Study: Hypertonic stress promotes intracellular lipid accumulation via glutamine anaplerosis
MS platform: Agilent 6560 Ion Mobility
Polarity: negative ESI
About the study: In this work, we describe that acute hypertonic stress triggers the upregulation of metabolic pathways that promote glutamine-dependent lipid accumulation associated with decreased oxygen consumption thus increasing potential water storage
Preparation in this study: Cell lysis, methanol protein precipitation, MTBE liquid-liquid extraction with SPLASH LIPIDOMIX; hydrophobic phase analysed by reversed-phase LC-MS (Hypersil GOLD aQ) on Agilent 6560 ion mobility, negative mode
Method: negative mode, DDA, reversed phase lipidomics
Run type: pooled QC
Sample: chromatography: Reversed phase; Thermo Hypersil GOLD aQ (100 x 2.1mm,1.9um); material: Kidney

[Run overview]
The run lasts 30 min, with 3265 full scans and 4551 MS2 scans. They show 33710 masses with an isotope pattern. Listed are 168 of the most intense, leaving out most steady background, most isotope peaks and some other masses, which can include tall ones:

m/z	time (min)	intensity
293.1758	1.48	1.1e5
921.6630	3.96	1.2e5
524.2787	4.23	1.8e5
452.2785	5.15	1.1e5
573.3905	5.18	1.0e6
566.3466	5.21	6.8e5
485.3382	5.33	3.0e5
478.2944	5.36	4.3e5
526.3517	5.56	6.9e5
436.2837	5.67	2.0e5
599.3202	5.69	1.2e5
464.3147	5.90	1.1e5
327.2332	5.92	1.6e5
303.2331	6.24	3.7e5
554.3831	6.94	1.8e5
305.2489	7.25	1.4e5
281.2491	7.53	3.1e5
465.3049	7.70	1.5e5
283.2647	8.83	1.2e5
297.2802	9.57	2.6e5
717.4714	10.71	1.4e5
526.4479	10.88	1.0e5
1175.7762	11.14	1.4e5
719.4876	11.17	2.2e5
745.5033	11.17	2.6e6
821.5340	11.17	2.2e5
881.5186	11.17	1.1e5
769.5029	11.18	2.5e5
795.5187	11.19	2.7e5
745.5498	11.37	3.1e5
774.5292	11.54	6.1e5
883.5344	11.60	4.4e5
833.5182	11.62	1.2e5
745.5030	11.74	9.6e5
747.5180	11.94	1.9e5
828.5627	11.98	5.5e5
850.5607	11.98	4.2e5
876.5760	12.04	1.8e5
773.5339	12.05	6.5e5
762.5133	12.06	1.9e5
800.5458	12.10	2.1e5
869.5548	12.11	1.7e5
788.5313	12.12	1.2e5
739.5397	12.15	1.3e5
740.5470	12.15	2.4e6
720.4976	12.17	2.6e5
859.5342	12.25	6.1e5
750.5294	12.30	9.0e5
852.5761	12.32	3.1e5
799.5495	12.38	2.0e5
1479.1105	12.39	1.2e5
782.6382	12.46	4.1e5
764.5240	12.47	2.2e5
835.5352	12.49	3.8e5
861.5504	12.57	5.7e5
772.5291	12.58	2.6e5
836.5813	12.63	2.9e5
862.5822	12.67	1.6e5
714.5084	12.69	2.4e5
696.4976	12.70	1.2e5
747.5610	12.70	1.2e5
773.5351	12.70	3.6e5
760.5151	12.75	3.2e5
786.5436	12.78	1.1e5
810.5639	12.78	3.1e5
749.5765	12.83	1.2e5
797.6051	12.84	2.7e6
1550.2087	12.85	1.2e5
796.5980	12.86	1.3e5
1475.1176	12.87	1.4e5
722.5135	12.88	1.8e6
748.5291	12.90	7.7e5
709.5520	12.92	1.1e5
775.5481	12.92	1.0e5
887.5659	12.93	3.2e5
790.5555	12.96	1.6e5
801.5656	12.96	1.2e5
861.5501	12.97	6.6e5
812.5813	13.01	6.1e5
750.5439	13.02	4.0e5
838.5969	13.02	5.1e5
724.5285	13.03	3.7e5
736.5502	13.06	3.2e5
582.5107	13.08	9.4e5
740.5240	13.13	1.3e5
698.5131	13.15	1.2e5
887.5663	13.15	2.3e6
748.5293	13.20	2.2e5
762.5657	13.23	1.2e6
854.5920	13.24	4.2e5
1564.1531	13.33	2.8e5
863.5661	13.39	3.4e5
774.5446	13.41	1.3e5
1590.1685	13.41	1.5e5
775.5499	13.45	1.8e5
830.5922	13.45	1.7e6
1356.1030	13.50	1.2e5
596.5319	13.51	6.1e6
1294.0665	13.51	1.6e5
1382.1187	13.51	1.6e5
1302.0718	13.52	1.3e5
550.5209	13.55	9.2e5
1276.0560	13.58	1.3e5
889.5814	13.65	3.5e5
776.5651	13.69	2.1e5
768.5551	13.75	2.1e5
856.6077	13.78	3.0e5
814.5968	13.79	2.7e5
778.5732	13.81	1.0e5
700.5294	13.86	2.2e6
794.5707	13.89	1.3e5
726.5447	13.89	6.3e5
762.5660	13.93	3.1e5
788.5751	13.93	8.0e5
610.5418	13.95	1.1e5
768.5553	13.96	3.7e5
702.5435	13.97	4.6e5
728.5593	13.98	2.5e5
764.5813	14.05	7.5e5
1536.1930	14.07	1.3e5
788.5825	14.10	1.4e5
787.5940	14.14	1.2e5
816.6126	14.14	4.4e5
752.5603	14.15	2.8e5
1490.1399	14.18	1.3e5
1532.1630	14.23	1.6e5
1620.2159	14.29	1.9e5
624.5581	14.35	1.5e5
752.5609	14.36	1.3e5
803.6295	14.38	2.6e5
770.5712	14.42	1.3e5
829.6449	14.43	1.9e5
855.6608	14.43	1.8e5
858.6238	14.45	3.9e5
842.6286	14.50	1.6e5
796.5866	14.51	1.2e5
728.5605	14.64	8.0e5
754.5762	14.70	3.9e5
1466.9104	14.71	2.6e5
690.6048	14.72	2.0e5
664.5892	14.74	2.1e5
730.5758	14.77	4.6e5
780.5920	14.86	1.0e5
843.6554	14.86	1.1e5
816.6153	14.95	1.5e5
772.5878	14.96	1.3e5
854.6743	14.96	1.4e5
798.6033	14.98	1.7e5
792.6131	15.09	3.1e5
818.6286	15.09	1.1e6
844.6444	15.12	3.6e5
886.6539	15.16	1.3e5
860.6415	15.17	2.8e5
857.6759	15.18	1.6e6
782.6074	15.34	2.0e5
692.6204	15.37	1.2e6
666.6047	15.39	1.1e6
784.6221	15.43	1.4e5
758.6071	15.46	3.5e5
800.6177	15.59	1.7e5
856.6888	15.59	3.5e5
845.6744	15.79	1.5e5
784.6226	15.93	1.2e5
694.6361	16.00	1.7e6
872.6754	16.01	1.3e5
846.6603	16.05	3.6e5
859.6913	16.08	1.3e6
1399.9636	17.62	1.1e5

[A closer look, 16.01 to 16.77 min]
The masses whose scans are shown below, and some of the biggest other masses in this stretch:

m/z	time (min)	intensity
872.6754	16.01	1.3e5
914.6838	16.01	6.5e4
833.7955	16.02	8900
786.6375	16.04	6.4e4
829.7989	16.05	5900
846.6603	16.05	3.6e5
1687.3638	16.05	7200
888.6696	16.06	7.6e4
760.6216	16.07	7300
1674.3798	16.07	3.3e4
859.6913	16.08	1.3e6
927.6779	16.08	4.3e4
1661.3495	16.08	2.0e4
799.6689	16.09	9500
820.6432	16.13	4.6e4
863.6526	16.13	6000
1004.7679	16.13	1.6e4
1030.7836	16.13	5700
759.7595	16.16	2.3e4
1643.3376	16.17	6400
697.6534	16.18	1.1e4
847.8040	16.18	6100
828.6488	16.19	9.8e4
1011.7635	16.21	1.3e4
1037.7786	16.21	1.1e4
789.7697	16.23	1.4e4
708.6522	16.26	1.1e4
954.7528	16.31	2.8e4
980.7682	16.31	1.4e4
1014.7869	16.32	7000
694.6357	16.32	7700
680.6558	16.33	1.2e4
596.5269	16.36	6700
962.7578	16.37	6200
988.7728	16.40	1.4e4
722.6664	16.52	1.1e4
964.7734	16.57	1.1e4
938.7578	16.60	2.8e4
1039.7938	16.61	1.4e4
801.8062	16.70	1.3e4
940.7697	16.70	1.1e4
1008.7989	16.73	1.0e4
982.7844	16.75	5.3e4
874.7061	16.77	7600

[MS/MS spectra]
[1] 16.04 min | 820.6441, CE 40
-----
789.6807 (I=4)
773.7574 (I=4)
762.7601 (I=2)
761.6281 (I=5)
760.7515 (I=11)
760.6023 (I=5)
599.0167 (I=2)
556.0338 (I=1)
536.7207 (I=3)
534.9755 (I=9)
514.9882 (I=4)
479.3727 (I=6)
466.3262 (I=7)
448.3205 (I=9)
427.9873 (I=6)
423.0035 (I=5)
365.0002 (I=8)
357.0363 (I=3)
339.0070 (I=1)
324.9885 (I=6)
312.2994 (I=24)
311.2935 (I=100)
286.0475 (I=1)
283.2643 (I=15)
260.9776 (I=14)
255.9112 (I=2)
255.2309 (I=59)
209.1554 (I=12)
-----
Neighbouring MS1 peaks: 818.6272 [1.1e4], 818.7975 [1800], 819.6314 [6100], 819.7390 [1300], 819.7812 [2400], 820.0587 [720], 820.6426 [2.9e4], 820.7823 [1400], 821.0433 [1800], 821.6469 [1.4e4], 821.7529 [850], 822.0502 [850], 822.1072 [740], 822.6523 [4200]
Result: Tentative composition C45H91NO9P-.

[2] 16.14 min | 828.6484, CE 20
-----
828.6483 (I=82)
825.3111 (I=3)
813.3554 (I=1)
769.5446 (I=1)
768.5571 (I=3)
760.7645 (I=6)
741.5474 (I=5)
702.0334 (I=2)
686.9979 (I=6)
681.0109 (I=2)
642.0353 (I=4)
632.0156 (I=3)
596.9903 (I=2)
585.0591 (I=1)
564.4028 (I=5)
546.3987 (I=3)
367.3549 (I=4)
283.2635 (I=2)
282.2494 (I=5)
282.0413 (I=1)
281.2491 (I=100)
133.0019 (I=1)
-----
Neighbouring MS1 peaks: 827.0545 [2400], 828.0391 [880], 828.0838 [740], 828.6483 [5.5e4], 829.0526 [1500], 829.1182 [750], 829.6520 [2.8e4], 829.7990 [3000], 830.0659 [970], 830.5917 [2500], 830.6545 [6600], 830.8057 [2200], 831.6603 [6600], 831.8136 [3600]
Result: Tentative composition C47H91NO8P-. This ion alone may not settle the call.

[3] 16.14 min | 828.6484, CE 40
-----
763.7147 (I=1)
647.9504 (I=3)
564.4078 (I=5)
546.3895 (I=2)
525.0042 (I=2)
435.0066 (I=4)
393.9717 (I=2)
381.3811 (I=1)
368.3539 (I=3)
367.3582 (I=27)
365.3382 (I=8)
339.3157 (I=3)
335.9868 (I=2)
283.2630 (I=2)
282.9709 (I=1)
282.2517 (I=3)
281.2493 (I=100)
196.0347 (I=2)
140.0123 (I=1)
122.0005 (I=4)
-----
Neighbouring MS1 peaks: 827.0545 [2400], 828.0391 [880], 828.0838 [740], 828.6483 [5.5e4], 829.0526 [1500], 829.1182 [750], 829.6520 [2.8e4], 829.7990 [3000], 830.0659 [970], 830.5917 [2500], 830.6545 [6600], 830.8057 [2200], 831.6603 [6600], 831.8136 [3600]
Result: PE 18:1_24:0, C47H92NO8P, [M-H]-; phosphatidylethanolamine by its class-specific fragments.
Peak formulas, by exact mass: 367.3582 = C24H47O2-

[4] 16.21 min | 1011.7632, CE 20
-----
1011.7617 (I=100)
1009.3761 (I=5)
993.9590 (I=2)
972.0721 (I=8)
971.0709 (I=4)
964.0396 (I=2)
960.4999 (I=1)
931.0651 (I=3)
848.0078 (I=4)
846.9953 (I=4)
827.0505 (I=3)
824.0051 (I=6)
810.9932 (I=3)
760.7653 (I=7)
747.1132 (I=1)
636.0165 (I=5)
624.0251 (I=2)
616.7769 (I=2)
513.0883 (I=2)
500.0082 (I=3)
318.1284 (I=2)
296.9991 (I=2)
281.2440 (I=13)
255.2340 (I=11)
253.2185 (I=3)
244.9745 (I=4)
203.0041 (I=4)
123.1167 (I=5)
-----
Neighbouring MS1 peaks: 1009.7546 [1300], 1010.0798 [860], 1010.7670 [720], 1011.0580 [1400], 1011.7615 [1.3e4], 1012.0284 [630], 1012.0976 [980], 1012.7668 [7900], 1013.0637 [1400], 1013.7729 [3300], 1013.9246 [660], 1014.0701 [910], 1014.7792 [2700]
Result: Tentative composition C58H108O11P-.

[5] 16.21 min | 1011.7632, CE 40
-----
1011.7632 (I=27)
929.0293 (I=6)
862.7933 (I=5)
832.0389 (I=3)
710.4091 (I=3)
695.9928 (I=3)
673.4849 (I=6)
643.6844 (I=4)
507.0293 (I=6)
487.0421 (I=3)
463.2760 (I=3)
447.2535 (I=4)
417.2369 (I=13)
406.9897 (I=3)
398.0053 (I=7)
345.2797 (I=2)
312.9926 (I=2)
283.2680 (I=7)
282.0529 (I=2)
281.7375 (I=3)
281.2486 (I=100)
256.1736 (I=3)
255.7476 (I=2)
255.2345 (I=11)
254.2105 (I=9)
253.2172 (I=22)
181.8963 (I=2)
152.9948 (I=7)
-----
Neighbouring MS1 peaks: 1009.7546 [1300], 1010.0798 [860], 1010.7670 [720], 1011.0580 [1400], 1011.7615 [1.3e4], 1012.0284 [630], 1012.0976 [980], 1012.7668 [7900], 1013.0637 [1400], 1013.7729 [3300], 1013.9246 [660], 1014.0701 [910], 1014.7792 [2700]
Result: C58H108O11P-; most likely C58H109O11P as [M-H]-. No structure assigned. (p = 0.75). Class: Glycerophospholipids.
Peak formulas, by exact mass: 152.9948 = C3H6O5P-; 253.2172 = C16H29O2-; 281.2486 = C18H33O2-; 1011.7632 = C58H108O11P- precursor
Ranked candidates for C58H109O11P [M-H]-: CCCCCCC=CCCCCCCCC(=O)OCC(COP(=O)(O)OCC(CO)OC(=O)CCCCCCCCCCCCCCCCC)OC(=O)CCCCCCCC=CCCCCCCCC 0.14; CCCCCCC=CCCCCCCCC(=O)OC(CO)COP(=O)(O)OCC(COC(=O)CCCCCCCCCCCCCCCCC)OC(=O)CCCCCCCC=CCCCCCCCC 0.11; CCCCCCC=CCCCCCCCC(=O)OCC(COP(=O)(O)OCC(CO)OC(=O)CCCCCCCC=CCCCCCC)OC(=O)CCCCCCCCCCCCCCCCCCC 0.09; CCCCCCC=CCCCCCCCC(=O)OCC(COP(=O)(O)OCC(CO)OC(=O)CCCCCCCCCCCCC)OC(=O)CCCCCCCCCCCC=CCCCCCCCC 0.05; CCCC=CCC=CCCCCCCCC(=O)OC(CO)COP(=O)(O)OCC(COC(=O)CCCCCCCCCCCCCCCCC)OC(=O)CCCCCCCCCCCCCCCCC 0.04; none of these 0.57

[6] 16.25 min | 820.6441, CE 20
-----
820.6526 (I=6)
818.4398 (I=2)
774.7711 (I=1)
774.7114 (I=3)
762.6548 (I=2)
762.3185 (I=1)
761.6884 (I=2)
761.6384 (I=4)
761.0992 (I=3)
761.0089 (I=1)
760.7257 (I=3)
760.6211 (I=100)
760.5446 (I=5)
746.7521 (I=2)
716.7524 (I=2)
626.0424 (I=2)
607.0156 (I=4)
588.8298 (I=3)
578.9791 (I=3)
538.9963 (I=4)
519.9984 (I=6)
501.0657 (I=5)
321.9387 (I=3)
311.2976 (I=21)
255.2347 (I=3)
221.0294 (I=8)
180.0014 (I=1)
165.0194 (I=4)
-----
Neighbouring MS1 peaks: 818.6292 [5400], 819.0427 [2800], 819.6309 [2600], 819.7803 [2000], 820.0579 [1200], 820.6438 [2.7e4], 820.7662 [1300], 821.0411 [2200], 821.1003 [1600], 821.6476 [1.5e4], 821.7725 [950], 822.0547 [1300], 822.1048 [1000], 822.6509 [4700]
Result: Tentatively the lipid PE O-38:0 (C43H88NO7P, [M+CH3COO]-). (p = 0.59).
Peak formulas, by exact mass: 165.0194 = C8H5O4-; 760.6211 = C43H87NO7P- (C2H4O2 lost)

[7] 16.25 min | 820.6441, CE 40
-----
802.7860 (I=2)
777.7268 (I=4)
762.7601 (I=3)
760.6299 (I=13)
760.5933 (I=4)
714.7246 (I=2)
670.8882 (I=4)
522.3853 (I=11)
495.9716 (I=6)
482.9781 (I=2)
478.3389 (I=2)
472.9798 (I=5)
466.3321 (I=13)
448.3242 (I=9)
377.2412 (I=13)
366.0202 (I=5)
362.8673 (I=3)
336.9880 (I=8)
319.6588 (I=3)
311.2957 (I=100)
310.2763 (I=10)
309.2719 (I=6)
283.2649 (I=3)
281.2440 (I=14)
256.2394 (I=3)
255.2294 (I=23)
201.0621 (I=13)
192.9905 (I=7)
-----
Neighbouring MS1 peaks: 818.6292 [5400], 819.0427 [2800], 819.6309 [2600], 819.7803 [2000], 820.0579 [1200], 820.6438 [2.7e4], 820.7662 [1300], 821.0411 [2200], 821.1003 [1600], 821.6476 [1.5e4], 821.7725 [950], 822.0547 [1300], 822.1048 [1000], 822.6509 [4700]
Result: Tentative composition C45H91NO9P-. This scan alone may not settle the call.

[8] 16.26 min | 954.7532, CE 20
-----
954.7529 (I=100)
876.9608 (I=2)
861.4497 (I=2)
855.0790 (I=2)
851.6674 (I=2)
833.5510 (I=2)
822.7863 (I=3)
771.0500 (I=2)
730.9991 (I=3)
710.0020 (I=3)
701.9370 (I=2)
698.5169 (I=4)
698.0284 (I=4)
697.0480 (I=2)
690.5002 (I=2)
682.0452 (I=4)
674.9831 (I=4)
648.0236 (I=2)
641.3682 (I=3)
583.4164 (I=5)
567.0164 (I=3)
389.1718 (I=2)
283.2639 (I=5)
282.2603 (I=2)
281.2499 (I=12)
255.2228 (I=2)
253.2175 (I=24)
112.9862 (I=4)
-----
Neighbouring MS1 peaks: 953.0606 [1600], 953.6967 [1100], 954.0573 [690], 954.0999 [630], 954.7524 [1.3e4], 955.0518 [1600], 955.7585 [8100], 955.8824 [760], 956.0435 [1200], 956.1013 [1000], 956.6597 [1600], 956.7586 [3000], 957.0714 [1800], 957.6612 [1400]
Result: Tentative composition C55H105NO9P-.

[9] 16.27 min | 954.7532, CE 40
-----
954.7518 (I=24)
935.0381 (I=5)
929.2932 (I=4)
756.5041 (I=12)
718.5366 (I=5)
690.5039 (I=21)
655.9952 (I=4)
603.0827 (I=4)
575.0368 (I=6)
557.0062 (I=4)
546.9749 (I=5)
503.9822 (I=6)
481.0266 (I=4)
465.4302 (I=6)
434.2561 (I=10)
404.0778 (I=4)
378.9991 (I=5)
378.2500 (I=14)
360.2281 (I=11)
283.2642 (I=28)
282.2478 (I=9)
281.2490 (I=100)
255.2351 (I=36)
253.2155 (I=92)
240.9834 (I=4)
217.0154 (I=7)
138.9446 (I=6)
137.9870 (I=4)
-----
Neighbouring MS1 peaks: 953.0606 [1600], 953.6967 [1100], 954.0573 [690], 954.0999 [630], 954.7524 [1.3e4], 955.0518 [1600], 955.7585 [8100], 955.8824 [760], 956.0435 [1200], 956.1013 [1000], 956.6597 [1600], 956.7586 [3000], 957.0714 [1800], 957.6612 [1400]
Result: Tentative composition C55H105NO9P-.

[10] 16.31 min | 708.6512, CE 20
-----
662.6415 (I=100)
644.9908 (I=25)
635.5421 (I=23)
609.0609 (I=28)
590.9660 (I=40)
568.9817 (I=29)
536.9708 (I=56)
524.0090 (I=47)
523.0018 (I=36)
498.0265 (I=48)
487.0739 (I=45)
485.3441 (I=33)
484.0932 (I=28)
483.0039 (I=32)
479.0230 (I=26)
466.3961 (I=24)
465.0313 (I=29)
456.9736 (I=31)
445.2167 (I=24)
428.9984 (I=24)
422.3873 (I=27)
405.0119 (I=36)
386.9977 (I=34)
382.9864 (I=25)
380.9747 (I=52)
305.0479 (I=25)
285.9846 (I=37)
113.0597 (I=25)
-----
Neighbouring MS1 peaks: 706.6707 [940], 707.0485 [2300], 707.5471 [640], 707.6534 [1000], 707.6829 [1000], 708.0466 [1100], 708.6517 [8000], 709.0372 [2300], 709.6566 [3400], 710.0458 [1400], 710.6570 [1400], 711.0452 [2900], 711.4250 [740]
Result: Likely the lipid Cer 43:1;O2 (C43H85NO3, [M+HCOO]-). Some main peaks are unassigned, so the spectrum may be mixed.

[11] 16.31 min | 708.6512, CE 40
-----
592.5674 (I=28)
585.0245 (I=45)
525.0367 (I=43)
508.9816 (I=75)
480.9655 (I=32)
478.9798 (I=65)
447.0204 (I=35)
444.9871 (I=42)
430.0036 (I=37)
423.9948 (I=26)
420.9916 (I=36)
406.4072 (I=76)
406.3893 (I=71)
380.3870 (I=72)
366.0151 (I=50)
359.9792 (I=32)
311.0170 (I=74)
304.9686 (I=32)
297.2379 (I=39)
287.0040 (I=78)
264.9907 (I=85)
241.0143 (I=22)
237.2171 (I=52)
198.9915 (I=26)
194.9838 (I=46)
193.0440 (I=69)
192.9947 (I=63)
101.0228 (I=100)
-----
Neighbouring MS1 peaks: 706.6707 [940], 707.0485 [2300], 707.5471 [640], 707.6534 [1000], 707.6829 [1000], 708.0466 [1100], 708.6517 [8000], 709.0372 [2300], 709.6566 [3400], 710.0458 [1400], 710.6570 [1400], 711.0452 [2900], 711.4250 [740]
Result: Tentative composition C44H86NO5-. Some main peaks are unassigned, so the spectrum may be mixed.

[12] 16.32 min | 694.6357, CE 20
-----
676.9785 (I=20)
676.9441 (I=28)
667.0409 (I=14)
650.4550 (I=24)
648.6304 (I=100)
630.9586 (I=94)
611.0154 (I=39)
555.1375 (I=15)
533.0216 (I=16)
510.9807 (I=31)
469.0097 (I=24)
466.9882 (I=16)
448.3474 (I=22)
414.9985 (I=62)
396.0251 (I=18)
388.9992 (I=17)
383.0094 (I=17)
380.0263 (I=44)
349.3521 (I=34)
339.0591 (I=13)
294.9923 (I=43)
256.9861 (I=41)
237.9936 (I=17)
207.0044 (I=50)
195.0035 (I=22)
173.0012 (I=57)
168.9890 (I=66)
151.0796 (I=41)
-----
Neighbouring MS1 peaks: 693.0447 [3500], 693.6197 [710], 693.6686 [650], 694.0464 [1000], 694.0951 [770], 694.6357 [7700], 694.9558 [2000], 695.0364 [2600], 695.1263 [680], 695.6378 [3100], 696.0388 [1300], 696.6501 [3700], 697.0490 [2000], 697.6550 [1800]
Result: Tentative composition C43H84NO5-. Some main peaks are unassigned, so the spectrum may be mixed. The spectrum may be mixed.

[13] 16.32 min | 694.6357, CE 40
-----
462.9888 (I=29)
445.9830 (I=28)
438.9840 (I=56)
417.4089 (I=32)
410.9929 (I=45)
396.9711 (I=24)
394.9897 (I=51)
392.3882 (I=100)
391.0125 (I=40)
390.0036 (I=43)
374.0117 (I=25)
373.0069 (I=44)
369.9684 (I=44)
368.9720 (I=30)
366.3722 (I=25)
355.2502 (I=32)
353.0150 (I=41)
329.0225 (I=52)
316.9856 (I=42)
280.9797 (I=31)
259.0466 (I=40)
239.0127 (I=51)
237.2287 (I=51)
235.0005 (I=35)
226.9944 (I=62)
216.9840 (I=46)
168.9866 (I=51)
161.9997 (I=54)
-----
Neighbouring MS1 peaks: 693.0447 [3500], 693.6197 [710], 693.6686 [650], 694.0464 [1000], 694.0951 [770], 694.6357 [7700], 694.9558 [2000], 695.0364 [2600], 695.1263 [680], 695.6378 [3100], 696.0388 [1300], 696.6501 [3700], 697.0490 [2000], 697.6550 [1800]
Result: Tentative composition C43H84NO5-. Some main peaks are unassigned, so the spectrum may be mixed. The spectrum may be mixed.

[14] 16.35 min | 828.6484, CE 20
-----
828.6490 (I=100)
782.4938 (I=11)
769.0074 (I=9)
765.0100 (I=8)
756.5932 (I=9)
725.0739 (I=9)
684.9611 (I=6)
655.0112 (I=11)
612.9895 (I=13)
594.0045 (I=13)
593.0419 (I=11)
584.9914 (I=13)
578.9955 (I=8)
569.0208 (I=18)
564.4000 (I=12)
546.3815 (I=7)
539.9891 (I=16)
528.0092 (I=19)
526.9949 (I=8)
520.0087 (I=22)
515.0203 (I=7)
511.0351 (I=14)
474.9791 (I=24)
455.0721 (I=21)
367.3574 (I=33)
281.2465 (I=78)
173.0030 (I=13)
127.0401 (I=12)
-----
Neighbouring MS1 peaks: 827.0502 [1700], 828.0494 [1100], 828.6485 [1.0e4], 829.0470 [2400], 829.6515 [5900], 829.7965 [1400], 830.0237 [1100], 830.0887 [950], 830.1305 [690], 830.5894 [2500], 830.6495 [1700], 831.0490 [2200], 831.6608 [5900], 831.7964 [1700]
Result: Tentative composition C47H91NO8P-.

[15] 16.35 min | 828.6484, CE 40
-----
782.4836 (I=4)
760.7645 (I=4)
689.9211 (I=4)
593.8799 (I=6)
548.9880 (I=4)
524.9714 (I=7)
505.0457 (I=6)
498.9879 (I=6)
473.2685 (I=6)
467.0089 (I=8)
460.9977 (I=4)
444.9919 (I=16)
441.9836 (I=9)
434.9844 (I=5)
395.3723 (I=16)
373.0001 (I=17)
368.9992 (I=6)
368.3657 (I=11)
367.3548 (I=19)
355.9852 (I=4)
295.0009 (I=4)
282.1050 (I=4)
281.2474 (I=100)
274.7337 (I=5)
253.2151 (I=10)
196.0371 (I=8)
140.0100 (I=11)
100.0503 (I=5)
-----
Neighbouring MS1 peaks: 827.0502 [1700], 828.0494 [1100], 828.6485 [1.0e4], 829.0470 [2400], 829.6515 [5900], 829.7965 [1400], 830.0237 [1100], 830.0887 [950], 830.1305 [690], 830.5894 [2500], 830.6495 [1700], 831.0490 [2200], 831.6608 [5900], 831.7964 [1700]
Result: PE 18:1_24:0, C47H92NO8P, [M-H]-; phosphatidylethanolamine by its class-specific fragments. Chain lengths come from the fragments; sn-positions and double-bond positions are open.
Peak formulas, by exact mass: 196.0371 = C5H11NO5P-; 281.2474 = C18H33O2-

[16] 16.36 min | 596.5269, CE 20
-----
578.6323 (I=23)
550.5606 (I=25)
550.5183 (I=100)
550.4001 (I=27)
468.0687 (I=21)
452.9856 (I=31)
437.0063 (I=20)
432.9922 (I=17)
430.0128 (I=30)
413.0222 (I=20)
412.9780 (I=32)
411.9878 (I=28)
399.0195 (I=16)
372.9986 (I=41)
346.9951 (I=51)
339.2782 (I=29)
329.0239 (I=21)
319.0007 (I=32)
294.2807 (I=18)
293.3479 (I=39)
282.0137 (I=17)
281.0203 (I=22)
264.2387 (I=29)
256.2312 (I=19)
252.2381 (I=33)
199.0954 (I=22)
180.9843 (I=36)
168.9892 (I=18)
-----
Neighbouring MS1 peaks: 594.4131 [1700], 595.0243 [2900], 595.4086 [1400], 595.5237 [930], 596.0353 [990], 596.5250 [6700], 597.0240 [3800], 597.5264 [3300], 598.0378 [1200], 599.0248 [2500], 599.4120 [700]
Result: Tentative composition C36H70NO5-. Some main peaks are unassigned, so the spectrum may be mixed. The spectrum may be mixed.

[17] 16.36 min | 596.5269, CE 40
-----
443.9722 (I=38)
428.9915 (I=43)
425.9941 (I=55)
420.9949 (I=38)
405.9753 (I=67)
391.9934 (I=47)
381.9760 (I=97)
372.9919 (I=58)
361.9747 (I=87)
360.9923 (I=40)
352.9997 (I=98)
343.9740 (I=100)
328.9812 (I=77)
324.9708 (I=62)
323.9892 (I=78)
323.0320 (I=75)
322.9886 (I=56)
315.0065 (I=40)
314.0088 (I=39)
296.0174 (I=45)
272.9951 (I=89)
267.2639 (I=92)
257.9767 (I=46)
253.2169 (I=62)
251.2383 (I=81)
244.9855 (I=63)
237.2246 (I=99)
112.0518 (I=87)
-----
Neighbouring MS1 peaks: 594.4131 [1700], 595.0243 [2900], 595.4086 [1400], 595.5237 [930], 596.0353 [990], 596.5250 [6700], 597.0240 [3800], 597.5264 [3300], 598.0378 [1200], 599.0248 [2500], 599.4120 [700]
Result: Tentative composition C36H70NO5-. Some main peaks are unassigned, so the spectrum may be mixed. The spectrum may be mixed.

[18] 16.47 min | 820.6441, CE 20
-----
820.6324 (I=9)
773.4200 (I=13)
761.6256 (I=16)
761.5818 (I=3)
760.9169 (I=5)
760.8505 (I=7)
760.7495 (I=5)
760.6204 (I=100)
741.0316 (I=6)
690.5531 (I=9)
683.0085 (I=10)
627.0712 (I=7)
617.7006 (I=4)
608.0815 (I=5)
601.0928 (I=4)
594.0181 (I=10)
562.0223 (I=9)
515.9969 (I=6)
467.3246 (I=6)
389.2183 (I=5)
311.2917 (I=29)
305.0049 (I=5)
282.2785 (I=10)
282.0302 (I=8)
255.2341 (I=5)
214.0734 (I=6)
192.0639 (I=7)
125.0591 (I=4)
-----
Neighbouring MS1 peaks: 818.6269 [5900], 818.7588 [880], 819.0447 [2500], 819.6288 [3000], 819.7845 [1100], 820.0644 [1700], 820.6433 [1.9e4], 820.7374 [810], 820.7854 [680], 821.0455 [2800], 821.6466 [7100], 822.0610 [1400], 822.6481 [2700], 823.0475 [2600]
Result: Tentatively the lipid PE O-38:0 (C43H88NO7P, [M+CH3COO]-). (p = 0.62).
Peak formulas, by exact mass: 282.2785 = C18H36NO-; 760.6204 = C43H87NO7P- (C2H4O2 lost); 820.6324 = C45H91NO9P- precursor

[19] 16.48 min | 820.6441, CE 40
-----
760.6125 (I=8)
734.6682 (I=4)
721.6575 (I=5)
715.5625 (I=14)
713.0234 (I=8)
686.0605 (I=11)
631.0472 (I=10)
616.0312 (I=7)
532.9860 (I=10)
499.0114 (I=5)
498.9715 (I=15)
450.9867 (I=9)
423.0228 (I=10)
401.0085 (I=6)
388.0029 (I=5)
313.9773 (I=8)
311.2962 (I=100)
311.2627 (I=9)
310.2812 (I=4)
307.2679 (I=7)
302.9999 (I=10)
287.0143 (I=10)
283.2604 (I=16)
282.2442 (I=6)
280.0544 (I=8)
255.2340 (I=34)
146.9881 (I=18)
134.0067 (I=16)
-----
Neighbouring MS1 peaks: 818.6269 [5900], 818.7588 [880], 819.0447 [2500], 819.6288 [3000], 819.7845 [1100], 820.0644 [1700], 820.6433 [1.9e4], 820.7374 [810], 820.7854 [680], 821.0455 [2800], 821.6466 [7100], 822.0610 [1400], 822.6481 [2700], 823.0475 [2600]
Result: Tentative composition C45H91NO9P-. This scan alone may not settle the call.

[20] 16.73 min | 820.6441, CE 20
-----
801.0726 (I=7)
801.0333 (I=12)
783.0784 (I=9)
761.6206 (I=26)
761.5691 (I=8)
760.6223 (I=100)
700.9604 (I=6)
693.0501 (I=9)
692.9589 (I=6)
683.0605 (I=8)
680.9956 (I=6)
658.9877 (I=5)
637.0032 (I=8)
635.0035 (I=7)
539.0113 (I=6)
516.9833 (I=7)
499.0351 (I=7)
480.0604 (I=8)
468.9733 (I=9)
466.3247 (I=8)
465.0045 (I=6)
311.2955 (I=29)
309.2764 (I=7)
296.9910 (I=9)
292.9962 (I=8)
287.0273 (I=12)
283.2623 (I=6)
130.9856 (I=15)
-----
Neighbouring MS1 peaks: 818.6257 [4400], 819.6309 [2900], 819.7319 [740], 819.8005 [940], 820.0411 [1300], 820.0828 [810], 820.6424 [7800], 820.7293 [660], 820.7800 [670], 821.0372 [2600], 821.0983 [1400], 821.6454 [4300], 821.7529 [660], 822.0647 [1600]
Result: Tentatively the lipid PE O-38:0 (C43H88NO7P, [M+CH3COO]-). (p = 0.58).
Peak formulas, by exact mass: 130.9856 = C3HNO5-•; 311.2955 = C20H39O2-; 760.6223 = C43H87NO7P- (C2H4O2 lost); 761.5691 = C42H82O9P- (C3H9N lost)

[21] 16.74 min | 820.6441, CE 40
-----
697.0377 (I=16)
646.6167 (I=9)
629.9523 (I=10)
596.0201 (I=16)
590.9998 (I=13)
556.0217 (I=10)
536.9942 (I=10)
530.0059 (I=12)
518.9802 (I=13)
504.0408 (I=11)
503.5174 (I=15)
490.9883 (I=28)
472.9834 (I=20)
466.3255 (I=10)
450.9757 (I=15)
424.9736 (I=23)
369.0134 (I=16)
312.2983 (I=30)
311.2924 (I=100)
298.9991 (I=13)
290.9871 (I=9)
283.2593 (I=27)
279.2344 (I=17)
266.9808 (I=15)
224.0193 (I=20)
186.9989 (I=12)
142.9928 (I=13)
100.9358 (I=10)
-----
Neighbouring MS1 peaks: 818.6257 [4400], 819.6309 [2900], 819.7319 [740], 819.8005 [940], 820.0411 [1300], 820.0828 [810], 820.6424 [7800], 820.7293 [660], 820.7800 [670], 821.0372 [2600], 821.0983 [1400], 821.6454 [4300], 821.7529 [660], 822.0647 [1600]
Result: Tentative composition C45H91NO9P-. This scan alone may not settle the call.

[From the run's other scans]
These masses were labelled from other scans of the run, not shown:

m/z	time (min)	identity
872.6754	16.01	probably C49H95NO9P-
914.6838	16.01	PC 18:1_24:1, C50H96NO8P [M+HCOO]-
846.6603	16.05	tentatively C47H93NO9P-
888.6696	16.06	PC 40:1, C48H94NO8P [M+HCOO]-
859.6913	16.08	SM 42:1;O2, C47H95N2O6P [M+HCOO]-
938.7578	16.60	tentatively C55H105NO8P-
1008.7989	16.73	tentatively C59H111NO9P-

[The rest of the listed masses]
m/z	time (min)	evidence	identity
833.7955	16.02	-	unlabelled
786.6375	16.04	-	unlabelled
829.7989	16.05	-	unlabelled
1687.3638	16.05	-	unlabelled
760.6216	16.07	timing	probably [M-H]- of the molecule that gives 820.6432 (tentatively PE O-38:0)
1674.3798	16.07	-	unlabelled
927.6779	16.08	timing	probably [M+HCOO+HCOONa]- of the molecule that gives 859.6913 (SM 42:1;O2)
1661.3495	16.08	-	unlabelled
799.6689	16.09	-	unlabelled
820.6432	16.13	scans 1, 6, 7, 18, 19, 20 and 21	tentatively PE O-38:0, C43H88NO7P [M+CH3COO]-
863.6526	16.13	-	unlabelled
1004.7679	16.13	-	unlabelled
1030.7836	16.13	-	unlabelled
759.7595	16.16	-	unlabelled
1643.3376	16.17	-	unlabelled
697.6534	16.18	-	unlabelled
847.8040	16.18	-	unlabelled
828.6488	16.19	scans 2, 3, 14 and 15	PE 18:1_24:0, C47H92NO8P [M-H]-
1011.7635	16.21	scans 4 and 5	probably C58H109O11P [M-H]-
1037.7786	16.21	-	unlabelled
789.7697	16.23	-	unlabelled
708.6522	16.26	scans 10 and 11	likely Cer 43:1;O2, C43H85NO3 [M+HCOO]- (the spectrum may be mixed)
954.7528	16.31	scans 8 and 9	tentatively C55H105NO9P-
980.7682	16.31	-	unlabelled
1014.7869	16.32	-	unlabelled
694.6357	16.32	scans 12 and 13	tentatively C43H84NO5- (the spectrum may be mixed)
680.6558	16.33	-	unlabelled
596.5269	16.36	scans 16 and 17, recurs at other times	tentatively C36H70NO5- (the spectrum may be mixed) (perhaps background, or a peak's tail)
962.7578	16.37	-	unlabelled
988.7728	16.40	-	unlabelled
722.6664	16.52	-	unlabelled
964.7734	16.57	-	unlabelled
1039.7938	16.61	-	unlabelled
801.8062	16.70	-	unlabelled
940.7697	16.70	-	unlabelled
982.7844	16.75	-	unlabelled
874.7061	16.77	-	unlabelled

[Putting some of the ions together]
- At 16.08 min, 2 masses probably come from one molecule, SM 42:1;O2 (C47H95N2O6P): 859.6913 [M+HCOO]- and 927.6779 [M+HCOO+HCOONa]-.
- At 16.13 min, 2 masses probably come from one molecule, tentatively PE O-38:0 (C43H88NO7P): 820.6432 [M+CH3COO]- and 760.6216 [M-H]-.